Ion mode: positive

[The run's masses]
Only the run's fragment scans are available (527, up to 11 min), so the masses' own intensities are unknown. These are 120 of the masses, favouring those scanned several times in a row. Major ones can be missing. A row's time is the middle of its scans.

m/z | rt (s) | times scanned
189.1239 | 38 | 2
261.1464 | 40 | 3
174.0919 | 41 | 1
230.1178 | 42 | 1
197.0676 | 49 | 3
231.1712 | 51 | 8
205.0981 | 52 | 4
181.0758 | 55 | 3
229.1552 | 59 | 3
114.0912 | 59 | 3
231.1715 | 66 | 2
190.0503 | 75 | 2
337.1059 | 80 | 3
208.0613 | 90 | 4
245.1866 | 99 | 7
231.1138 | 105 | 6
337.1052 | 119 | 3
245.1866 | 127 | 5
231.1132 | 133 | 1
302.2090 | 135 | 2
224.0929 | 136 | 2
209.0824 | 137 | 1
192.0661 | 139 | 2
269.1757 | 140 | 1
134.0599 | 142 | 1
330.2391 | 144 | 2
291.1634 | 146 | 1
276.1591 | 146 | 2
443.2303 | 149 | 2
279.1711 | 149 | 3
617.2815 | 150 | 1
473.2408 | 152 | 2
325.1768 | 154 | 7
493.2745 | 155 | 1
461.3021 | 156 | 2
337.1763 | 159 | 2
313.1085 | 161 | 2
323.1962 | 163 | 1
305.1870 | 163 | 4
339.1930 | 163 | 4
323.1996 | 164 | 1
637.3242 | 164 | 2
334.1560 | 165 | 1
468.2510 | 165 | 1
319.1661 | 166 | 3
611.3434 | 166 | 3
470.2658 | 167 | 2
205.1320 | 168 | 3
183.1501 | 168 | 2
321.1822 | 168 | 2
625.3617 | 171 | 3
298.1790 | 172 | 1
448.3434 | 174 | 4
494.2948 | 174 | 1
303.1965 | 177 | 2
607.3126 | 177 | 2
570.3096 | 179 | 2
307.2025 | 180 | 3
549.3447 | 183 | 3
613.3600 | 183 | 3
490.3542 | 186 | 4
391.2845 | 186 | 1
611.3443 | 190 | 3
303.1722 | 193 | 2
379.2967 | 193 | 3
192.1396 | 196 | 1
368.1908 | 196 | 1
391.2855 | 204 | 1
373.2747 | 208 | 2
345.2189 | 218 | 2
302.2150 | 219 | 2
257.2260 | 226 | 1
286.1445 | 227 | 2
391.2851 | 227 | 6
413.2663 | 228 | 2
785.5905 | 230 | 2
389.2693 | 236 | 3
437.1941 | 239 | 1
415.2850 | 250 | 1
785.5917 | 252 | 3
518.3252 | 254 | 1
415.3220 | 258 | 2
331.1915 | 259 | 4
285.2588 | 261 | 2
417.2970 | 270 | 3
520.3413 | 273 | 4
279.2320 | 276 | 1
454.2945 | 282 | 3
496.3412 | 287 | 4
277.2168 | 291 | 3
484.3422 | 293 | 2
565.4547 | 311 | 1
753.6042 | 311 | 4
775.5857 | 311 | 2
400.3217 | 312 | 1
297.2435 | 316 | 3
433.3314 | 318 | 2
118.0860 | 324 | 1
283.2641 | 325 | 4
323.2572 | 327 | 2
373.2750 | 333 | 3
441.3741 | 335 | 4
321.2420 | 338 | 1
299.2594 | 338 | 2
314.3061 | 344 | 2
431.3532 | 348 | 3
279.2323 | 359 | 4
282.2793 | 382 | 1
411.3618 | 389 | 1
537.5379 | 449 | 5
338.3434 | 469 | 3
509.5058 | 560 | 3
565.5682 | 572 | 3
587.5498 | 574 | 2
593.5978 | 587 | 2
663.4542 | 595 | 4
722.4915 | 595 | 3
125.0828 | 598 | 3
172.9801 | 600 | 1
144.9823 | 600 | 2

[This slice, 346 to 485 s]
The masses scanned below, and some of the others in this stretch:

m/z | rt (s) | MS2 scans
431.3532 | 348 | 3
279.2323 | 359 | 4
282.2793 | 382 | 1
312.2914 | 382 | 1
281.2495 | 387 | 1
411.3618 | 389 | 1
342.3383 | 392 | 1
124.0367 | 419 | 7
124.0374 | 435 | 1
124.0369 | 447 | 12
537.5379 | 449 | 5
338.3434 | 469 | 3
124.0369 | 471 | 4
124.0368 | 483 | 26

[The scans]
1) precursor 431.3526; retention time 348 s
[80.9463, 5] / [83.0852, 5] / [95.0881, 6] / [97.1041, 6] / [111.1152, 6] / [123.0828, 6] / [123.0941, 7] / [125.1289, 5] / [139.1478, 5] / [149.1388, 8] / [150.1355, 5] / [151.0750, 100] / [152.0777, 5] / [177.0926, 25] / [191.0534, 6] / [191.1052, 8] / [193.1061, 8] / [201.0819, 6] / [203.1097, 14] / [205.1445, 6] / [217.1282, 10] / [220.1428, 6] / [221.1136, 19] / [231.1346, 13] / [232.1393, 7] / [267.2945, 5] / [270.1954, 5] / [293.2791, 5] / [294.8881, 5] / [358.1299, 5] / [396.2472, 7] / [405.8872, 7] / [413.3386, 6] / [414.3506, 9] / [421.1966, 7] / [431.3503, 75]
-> Composition C28H47O3+; not identified further.
Peak formulas, by exact mass:
m/z 83.0852 C6H11+
m/z 139.1478 C10H19+
m/z 151.0750 C9H11O2+
m/z 191.1052 C12H15O2+
m/z 413.3386 C28H45O2+ loss of H2O
m/z 431.3503 precursor

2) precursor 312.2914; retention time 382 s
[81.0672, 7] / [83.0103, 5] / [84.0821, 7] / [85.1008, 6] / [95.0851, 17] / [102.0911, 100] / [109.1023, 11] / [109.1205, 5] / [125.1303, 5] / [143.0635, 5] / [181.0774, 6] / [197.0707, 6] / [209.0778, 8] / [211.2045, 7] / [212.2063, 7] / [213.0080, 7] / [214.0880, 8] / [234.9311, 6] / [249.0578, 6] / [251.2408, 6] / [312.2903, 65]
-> Tentative composition C19H38NO2+.
Peak formulas, by exact mass:
m/z 85.1008 C6H13+
m/z 95.0851 C7H11+
m/z 102.0911 C5H12NO+
m/z 211.2045 C14H27O+
m/z 312.2903 precursor

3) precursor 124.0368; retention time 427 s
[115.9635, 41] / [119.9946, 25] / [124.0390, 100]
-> Tentative composition C4H7NNaO2+. This scan alone may not settle the call.

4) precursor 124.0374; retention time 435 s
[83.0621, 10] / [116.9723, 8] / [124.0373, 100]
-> Tentative composition C4H7NNaO2+. This scan alone may not settle the call.

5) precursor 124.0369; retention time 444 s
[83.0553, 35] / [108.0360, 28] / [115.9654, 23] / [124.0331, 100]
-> Tentative composition C4H7NNaO2+. This scan alone may not settle the call.

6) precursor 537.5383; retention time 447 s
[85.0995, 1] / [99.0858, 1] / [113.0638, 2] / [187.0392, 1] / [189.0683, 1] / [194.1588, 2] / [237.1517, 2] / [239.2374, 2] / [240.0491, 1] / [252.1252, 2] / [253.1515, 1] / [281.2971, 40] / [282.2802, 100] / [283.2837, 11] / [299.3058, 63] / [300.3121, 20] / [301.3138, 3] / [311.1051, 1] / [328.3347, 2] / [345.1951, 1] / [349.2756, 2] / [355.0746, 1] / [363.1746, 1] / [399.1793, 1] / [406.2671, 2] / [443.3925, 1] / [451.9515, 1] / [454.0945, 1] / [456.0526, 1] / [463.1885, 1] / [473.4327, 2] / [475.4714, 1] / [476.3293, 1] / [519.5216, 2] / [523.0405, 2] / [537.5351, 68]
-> [M+H]+ of C34H68N2O2; a weak lead is N-[2-(hexadecanoylamino)ethyl]hexadecanamide, CCCCCCCCCCCCCCCC(=O)NCCNC(=O)CCCCCCCCCCCCCCC or something close to it.
Peak formulas, by exact mass:
m/z 282.2802 C18H36NO+
m/z 299.3058 C18H39N2O+
m/z 537.5351 precursor

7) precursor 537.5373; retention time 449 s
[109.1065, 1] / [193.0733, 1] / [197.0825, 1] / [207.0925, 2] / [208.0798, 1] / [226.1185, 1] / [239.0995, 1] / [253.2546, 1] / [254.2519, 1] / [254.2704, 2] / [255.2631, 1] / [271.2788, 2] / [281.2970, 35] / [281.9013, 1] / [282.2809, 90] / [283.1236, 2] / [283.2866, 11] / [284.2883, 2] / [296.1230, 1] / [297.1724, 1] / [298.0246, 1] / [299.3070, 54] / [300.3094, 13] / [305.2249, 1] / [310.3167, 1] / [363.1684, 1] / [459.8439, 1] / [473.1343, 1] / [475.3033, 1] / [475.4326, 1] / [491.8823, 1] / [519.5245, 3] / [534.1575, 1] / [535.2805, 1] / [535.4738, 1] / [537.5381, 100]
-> Composition C34H69N2O2+; not identified further. This scan alone may not settle the call.

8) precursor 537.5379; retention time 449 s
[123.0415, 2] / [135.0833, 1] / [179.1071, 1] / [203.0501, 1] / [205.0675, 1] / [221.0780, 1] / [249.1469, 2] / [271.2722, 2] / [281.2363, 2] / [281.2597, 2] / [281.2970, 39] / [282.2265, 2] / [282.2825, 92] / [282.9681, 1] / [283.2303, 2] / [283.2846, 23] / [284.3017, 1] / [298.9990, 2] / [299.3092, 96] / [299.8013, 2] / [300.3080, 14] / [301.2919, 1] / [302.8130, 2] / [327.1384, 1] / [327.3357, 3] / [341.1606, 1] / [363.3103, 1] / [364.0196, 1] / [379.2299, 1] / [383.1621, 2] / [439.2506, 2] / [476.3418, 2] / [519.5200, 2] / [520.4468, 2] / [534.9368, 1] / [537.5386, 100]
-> Composition C34H69N2O2+; not identified further. This scan alone may not settle the call. Much of the strong signal is not assigned to this ion.

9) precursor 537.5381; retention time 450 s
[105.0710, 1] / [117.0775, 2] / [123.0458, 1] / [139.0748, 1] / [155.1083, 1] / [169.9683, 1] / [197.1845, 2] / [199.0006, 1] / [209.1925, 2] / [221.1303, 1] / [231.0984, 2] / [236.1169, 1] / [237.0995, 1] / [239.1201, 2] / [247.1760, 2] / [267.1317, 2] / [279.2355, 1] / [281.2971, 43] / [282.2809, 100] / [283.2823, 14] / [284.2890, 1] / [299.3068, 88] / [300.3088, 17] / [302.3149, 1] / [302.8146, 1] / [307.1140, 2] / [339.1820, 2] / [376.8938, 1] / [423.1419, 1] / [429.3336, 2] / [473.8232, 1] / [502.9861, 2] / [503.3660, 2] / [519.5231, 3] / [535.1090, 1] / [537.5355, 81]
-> Composition C34H69N2O2+; not identified further. This scan alone may not settle the call.

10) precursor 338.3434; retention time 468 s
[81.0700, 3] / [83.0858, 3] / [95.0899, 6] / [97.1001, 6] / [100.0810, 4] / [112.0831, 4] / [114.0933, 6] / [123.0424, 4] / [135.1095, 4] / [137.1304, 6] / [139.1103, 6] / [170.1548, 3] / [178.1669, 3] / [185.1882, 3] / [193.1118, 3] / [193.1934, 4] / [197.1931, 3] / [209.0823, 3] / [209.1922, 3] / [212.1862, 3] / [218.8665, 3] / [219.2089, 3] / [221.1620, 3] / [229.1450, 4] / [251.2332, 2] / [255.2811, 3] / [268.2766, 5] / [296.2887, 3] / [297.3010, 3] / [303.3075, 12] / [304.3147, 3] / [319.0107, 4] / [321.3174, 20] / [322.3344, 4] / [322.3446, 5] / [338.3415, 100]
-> Composition C22H44NO+; not identified further. This scan alone may not settle the call.

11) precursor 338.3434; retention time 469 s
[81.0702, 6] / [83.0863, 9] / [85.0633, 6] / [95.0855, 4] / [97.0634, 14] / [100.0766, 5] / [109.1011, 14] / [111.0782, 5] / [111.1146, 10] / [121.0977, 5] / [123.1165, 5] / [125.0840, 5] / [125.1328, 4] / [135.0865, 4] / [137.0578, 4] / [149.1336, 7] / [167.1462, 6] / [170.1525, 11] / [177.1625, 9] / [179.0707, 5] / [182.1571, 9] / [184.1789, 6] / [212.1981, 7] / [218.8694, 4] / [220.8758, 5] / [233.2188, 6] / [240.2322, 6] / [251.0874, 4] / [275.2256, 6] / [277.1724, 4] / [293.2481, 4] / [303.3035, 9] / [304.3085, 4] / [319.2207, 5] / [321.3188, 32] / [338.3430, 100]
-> Tentative composition C22H44NO+.

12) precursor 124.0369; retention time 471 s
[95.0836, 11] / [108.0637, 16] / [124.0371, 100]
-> Tentative composition C4H7NNaO2+. This scan alone may not settle the call.

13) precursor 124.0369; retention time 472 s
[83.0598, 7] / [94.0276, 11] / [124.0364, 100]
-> Tentative composition C4H7NNaO2+. This scan alone may not settle the call.

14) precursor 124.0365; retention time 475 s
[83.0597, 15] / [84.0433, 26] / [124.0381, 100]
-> Likely formula C4H7NO2 ([M+Na]+, ion C4H7NNaO2+). This scan alone may not settle the call.
Peak formulas, by exact mass:
m/z 84.0433 C4H6NO+ loss of HNaO
m/z 124.0381 precursor

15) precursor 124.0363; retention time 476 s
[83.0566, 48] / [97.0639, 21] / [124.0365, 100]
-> Tentative composition C4H7NNaO2+. This scan alone may not settle the call.

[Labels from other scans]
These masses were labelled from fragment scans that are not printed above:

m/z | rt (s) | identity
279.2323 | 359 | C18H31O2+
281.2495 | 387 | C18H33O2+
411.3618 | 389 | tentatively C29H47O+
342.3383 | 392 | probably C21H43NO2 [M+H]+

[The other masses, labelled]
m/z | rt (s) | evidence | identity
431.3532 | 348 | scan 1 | C28H47O3+
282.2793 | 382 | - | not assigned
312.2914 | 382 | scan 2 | tentatively C19H38NO2+
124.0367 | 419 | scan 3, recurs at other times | tentatively C4H7NNaO2+ (perhaps background, or a peak's tail)
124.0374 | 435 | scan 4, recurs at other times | tentatively C4H7NNaO2+ (perhaps background, or a peak's tail)
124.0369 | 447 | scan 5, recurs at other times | tentatively C4H7NNaO2+ (perhaps background, or a peak's tail)
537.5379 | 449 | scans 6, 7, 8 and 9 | tentatively N-[2-(hexadecanoylamino)ethyl]hexadecanamide or an isomer, C34H68N2O2 [M+H]+, usually a lab contaminant
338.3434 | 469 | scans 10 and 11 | probably C22H44NO+
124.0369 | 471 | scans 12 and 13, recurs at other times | tentatively C4H7NNaO2+ (perhaps background, or a peak's tail)
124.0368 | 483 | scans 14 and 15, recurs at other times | probably C4H7NO2 [M+Na]+ (perhaps background, or a peak's tail)